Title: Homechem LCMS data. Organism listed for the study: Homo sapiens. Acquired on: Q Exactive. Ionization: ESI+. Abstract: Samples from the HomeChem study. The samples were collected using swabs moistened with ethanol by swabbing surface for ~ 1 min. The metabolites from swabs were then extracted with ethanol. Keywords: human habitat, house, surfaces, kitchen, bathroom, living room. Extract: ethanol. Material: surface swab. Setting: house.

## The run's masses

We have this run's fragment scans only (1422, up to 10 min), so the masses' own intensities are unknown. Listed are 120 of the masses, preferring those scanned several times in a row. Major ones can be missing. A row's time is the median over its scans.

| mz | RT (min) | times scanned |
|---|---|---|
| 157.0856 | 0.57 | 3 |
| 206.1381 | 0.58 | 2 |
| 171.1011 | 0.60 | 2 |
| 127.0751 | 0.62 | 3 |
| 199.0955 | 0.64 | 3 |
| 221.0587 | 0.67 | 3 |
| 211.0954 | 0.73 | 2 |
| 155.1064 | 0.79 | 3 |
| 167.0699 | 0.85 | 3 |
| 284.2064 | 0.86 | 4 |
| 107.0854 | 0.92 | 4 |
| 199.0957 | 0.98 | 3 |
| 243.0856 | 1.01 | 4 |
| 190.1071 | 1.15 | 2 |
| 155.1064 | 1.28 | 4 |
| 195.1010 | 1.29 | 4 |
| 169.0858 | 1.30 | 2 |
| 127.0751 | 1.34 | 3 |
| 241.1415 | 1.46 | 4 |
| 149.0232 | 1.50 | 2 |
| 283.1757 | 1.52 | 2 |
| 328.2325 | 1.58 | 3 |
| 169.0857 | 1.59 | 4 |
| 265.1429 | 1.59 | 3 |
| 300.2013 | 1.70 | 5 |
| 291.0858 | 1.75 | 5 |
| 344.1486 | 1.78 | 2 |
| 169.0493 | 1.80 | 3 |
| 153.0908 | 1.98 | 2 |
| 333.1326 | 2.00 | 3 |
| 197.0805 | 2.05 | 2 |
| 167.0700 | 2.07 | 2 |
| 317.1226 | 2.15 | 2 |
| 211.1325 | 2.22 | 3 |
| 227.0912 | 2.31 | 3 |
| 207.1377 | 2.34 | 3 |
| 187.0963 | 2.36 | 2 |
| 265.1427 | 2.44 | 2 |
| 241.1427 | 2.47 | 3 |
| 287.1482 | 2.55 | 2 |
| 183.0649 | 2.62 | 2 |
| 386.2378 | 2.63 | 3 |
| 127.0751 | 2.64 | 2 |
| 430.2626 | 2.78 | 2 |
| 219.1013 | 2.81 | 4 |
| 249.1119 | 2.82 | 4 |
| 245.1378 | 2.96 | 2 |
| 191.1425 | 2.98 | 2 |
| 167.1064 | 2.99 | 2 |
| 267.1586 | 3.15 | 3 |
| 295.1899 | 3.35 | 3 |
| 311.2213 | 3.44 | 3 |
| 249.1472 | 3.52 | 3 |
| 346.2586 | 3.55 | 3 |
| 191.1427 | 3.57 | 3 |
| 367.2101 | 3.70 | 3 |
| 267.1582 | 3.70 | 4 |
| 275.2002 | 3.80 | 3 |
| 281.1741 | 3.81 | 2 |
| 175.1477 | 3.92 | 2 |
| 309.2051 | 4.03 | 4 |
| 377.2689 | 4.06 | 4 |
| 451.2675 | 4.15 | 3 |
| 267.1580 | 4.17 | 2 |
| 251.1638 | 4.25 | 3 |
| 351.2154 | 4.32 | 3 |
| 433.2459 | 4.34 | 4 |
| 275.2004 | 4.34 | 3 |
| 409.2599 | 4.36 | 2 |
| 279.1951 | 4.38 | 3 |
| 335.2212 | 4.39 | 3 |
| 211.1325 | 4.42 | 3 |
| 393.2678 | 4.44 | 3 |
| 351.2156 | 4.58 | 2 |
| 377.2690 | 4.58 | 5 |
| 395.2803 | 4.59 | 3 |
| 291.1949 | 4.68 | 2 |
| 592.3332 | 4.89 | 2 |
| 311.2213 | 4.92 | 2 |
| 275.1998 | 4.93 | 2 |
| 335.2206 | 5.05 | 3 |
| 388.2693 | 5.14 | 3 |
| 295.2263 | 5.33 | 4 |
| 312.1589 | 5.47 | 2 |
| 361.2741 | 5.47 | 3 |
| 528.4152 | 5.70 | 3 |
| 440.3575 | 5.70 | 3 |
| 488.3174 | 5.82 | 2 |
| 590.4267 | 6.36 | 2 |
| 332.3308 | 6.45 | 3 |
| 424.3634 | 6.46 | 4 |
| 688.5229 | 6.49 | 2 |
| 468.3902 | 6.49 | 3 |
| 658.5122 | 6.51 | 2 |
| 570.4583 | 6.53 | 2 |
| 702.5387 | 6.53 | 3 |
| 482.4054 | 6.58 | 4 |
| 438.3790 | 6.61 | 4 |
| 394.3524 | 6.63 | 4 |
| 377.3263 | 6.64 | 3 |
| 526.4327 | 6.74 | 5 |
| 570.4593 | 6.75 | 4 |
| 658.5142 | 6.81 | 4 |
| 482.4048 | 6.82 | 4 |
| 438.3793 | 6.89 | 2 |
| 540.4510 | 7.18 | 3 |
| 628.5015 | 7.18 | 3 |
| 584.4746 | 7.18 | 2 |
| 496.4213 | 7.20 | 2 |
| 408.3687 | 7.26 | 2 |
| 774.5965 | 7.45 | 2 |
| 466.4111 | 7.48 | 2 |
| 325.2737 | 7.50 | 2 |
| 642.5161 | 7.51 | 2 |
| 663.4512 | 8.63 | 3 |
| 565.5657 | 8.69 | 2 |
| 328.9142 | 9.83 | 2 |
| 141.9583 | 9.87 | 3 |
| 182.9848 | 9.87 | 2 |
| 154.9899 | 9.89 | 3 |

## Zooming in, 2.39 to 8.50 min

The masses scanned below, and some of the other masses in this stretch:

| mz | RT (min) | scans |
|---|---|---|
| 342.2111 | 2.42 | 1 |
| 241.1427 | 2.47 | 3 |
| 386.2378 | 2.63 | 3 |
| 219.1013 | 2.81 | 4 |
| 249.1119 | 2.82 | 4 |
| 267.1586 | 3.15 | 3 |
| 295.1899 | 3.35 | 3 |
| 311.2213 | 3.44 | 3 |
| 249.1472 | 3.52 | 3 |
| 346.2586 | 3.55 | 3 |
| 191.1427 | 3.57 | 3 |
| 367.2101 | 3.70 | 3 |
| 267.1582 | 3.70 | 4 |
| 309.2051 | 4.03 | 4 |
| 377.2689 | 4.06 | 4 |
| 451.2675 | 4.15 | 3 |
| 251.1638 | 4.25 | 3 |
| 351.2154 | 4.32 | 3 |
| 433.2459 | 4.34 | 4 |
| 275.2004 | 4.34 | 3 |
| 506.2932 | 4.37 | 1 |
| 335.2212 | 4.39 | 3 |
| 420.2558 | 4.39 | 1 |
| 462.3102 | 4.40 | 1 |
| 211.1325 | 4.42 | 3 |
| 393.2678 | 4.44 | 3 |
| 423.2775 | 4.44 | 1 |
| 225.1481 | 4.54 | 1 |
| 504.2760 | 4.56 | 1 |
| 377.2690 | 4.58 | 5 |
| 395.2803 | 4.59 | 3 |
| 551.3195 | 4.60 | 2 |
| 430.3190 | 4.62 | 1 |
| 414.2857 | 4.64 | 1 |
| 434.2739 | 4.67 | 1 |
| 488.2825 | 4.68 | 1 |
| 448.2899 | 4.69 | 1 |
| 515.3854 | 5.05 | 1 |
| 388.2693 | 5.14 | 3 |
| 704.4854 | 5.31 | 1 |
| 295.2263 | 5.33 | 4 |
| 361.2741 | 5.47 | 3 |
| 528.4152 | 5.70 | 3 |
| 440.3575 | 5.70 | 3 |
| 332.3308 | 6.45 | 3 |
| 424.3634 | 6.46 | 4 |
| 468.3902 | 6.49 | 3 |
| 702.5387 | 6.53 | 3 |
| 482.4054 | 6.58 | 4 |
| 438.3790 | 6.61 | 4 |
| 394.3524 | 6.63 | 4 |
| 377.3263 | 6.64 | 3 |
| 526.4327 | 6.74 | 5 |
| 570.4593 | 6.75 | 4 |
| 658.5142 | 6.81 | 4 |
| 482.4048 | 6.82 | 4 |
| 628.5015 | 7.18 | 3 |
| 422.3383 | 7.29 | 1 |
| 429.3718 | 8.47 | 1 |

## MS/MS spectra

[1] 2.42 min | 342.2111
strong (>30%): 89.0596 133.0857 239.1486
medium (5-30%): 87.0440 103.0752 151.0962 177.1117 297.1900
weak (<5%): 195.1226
Ion C14H32NO8+, likely [M+NH4]+ of C14H28O8; structure open. Confidence 0.85.
Chance of each structure for C14H28O8 [M+NH4]+: COC(=O)CCOCCOCCOCCOCCOCCO (5%) | CC(C)(OCCOCCOCCOCCOCCO)C(=O)O (in silico) (4%) | formylmethyl hexaethylene glycol, O=CCOCCOCCOCCOCCOCCOCCO (3%) | not listed (88%)
Peak formulas, by exact mass: 87.0440 C4H7O2+ | 89.0596 C4H9O2+ | 103.0752 C5H11O2+ | 133.0857 C6H13O3+ | 151.0962 C6H15O4+ | 177.1117 C8H17O4+ | 239.1486 C10H23O6+ | 297.1900 C13H29O7+

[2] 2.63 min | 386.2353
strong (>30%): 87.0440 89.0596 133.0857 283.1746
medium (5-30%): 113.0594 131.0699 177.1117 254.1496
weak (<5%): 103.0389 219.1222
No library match. No confident formula. By mass alone: 133.0857 C6H13O3+, 131.0699 C6H11O3+, 113.0594 C6H9O2+, 89.0596 C4H9O2+, 87.0440 C4H7O2+.

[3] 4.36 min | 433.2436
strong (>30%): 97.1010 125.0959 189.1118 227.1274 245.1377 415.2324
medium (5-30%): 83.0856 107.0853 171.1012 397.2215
Likely magnesium adduct ion: MgC18H39N3O5S+. Confidence 0.54.

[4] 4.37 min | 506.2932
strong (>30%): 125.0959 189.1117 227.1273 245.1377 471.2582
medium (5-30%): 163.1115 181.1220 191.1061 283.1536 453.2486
Ion formula probably C24H44NO10+. Confidence 0.88.
Peak formulas, by exact mass: 125.0959 C8H13O+ | 163.1115 C11H15O+ | 181.1220 C11H17O2+ | 189.1117 C9H17O4+ | 191.1061 C12H15O2+ | 227.1273 C12H19O4+ | 245.1377 C12H21O5+ | 283.1536 C15H23O5+ | 453.2486 C24H37O8+ | 471.2582 C24H39O9+

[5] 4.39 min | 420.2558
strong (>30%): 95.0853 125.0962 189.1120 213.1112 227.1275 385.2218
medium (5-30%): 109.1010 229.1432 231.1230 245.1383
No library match. No confident formula. By mass alone: 125.0962 C8H13O+, 109.1010 C8H13+, 95.0853 C7H11+.

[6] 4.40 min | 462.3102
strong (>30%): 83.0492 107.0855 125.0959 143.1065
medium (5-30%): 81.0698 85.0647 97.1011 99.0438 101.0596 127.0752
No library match. Formula candidates: C29H40N3O2+, score 0.43. By mass alone: 143.1065 C8H15O2+, 127.0752 C7H11O2+, 125.0959 C8H13O+, 107.0855 C8H11+, 101.0596 C5H9O2+, 99.0438 C5H7O2+, 97.1011 C7H13+, 85.0647 C5H9O+, 83.0492 C5H7O+, 81.0698 C6H9+.

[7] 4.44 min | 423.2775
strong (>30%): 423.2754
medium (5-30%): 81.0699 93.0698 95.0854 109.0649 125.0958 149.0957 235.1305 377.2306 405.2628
Ion formula probably C20H40NO8+. What was isolated is the M+1 isotope of that ion. Confidence 0.59.

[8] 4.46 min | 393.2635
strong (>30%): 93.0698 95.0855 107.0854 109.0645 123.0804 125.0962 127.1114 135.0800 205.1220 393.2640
Ion formula probably C23H37O5+. A better scan would help confirm this. Confidence 0.76.
Peak formulas, by exact mass: 93.0698 C7H9+ | 95.0855 C7H11+ | 107.0854 C8H11+ | 109.0645 C7H9O+ | 123.0804 C8H11O+ | 125.0962 C8H13O+ | 127.1114 C8H15O+ | 135.0800 C9H11O+ | 205.1220 C13H17O2+ | 393.2640 precursor

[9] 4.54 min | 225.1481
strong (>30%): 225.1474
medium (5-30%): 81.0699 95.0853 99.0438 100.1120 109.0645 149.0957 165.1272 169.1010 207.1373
Ion C13H21O3+, likely [M+H]+ of C13H20O3; structure open. Confidence 0.75.
Peak formulas, by exact mass: 81.0699 C6H9+ | 95.0853 C7H11+ | 99.0438 C5H7O2+ | 109.0645 C7H9O+ | 149.0957 C10H13O+ | 165.1272 C11H17O+ | 207.1373 C13H19O2+ | 225.1474 precursor

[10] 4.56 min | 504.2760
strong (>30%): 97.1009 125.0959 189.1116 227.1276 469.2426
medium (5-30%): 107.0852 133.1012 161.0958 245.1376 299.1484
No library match. No confident formula. By mass alone: 133.1012 C10H13+, 125.0959 C8H13O+, 107.0852 C8H11+, 97.1009 C7H13+.

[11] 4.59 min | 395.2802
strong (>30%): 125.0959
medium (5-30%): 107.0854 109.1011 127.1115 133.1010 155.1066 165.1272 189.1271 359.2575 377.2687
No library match. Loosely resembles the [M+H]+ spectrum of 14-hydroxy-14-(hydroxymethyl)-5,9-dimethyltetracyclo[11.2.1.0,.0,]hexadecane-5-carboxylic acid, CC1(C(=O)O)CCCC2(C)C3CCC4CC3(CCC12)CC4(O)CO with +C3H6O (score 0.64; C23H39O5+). Formula candidates: C23H39O5+, score 0.77; C24H35N4O+, score 0.22. Under C23H39O5+: peaks explained: 377.2687 C23H37O4+, 359.2575 C23H35O3+, 189.1271 C13H17O+, 165.1272 C11H17O+, 155.1066 C9H15O2+, 133.1010 C10H13+, 127.1115 C8H15O+, 125.0959 C8H13O+, 109.1011 C8H13+, 107.0854 C8H11+. Losses from the precursor: H2O to 377.2687.

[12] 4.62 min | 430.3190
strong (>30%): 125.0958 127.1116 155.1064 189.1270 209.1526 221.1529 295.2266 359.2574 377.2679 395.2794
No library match. No confident formula. By mass alone: 155.1064 C9H15O2+, 127.1116 C8H15O+, 125.0958 C8H13O+.

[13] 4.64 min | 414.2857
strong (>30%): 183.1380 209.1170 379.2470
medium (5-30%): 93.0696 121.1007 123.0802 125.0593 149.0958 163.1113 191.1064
Ion C22H40NO6+, likely [M+NH4]+ of C22H36O6; structure open. Confidence 0.80.
Peak formulas, by exact mass: 93.0696 C7H9+ | 121.1007 C9H13+ | 123.0802 C8H11O+ | 125.0593 C7H9O2+ | 149.0958 C10H13O+ | 163.1113 C11H15O+ | 183.1380 C11H19O2+ | 191.1064 C12H15O2+ | 209.1170 C12H17O3+ | 379.2470 C22H35O5+

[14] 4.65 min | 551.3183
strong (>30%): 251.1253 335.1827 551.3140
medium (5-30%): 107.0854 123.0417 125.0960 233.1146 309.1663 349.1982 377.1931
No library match. Formula candidates: C28H48NaO9+, score 0.22. By mass alone: 125.0960 C8H13O+, 107.0854 C8H11+.

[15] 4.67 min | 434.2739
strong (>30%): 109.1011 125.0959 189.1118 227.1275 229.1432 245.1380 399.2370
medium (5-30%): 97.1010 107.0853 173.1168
Ion C21H40NO8+, likely [M+NH4]+ of C21H36O8; structure open. Confidence 0.98.
Peak formulas, by exact mass: 97.1010 C7H13+ | 107.0853 C8H11+ | 109.1011 C8H13+ | 125.0959 C8H13O+ | 173.1168 C9H17O3+ | 189.1118 C9H17O4+ | 227.1275 C12H19O4+ | 229.1432 C12H21O4+ | 245.1380 C12H21O5+ | 399.2370 C21H35O7+

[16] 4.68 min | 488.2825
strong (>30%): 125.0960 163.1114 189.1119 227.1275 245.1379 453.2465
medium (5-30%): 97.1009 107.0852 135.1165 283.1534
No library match. Formula candidates: C22H43NNaO9+, score 0.13. Losses from the precursor: H2O + NH3 to 453.2465. By mass alone: 163.1114 C11H15O+, 135.1165 C10H15+, 125.0960 C8H13O+, 107.0852 C8H11+, 97.1009 C7H13+.

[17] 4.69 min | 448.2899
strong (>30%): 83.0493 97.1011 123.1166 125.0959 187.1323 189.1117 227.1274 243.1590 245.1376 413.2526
Ion formula probably C22H42NO8+.
Peak formulas, by exact mass: 83.0493 C5H7O+ | 97.1011 C7H13+ | 123.1166 C9H15+ | 125.0959 C8H13O+ | 187.1323 C10H19O3+ | 189.1117 C9H17O4+ | 227.1274 C12H19O4+ | 243.1590 C13H23O4+ | 245.1376 C12H21O5+ | 413.2526 C22H37O7+

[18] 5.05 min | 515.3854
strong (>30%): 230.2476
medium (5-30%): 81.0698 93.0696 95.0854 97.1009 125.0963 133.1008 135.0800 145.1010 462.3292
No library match. Formula candidates: C31H51N2O4+, score 0.14. By mass alone: 145.1010 C11H13+, 135.0800 C9H11O+, 133.1008 C10H13+, 125.0963 C8H13O+, 97.1009 C7H13+, 95.0854 C7H11+, 93.0696 C7H9+, 81.0698 C6H9+.

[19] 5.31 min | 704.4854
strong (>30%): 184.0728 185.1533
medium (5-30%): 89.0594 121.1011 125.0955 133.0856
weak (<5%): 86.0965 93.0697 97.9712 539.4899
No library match. Formula candidates: C37H71NO9P+, score 0.78. The first would be C37H70NO9P as [M+H]+. Under C37H71NO9P+: assigned product ions: 185.1533 C11H21O2+, 184.0728 C5H15NO4P+, 125.0955 C8H13O+, 121.1011 C9H13+, 93.0697 C7H9+, 86.0965 C5H12N+.

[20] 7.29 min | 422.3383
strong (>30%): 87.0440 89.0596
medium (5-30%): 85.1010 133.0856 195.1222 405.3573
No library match. No confident formula. By mass alone: 133.0856 C6H13O3+, 89.0596 C4H9O2+, 87.0440 C4H7O2+, 85.1010 C6H13+.

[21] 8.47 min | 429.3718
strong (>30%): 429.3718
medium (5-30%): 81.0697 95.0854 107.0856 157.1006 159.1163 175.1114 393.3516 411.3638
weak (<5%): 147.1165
Ion C29H49O2+, likely [M+H]+ of C29H48O2; structure open. Confidence 0.85.
Chance of each structure for C29H48O2 [M+H]+: CCC(CCC(C)C1CCC2C3C(=O)C=C4CC(O)CCC4(C)C3CCC12C)C(C)C (43%) | 1alpha-Hydroxyvitamin D5, C=C1C(=CC=C2CCCC3(C)C2CCC3C(C)CCC(CC)C(C)C)CC(O)CC1O (16%) | C=C1C(=CC=C2CCCC3(C)C2CCC3C(C)CCC(C)C(C)(C)C)CC(O)CC1O (4%) | C=C1C(=CC=C2CCCC3(C)C2CCC3C(C)CCCCCC(C)C)CC(O)CC1O (3%) | CCC(CCC(C)C1CCC2C3C(=O)C=C4CCC(O)CC4(C)C3CCC12C)C(C)C (3%) | not listed (31%)
Peak formulas, by exact mass: 81.0697 C6H9+ | 95.0854 C7H11+ | 107.0856 C8H11+ | 147.1165 C11H15+ | 157.1006 C12H13+ | 159.1163 C12H15+ | 175.1114 C12H15O+ | 393.3516 C29H45+ | 429.3718 precursor

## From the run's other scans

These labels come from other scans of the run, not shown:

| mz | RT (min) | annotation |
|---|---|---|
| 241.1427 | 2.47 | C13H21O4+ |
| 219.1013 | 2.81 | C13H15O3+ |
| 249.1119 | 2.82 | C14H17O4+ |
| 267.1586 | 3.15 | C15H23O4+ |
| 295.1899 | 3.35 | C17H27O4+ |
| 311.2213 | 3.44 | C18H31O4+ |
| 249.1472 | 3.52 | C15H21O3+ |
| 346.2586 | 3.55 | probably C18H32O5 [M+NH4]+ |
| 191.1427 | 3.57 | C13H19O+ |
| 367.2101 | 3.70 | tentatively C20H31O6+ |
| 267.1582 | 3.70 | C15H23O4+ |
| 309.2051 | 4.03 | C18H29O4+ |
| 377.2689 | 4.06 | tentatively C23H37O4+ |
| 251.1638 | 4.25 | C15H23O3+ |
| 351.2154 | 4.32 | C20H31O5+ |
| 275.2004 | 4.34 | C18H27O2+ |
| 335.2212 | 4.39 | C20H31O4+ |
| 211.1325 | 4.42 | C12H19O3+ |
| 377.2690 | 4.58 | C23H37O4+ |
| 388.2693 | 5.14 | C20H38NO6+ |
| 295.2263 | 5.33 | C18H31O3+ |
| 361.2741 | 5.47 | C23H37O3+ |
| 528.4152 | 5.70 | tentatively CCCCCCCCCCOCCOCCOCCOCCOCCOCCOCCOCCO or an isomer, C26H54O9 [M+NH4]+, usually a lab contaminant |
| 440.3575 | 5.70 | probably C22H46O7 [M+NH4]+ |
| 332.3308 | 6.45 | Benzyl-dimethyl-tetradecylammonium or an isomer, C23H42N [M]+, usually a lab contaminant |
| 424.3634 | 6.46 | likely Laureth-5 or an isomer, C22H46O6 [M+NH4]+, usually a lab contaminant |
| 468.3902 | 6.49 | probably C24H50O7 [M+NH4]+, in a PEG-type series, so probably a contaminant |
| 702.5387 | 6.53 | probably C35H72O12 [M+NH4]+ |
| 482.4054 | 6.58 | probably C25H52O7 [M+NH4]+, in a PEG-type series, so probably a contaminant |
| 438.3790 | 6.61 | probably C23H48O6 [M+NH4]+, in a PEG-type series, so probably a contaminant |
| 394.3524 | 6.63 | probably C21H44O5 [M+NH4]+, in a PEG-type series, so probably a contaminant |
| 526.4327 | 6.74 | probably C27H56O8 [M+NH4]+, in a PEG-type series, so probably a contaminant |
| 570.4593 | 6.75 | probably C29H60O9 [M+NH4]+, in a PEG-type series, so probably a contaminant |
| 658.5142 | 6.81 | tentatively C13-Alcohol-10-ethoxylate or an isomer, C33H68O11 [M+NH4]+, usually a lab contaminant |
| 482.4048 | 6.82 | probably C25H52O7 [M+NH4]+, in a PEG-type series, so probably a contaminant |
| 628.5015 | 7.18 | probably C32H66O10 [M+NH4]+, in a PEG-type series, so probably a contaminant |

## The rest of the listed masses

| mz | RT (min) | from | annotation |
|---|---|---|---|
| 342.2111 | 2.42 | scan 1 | probably C14H28O8 [M+NH4]+ |
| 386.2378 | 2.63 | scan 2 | not assigned |
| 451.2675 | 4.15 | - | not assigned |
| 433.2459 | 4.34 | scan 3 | probably a magnesium adduct ion |
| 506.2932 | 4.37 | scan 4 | tentatively C24H44NO10+ |
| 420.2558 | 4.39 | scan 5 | not assigned |
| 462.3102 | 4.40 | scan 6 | not assigned |
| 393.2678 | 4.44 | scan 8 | tentatively C23H37O5+ |
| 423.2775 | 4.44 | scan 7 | perhaps an isotope peak of C20H40NO8+ |
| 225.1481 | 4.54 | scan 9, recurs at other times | probably C13H20O3 [M+H]+ (perhaps background, or a peak's tail) |
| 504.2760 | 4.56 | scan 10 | not assigned |
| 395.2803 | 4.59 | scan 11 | not assigned |
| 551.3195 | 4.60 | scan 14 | not assigned |
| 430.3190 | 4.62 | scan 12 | not assigned |
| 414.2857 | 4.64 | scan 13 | probably C22H36O6 [M+NH4]+ |
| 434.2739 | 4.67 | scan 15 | probably C21H36O8 [M+NH4]+ |
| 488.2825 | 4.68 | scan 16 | not assigned |
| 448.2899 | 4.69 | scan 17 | tentatively C22H42NO8+ |
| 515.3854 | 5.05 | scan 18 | not assigned |
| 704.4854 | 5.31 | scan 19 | not assigned |
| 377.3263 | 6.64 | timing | probably [M+H]+ of the molecule that gives 394.3524 (C21H44O5), in a PEG-type series, so probably a contaminant |
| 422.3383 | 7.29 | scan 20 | not assigned |
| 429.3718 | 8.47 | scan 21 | probably C29H48O2 [M+H]+ |

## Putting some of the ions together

- At 6.63 min, 2 masses probably come from one molecule, C21H44O5, in a PEG-type series, so probably a contaminant: 394.3524 [M+NH4]+ and 377.3263 [M+H]+.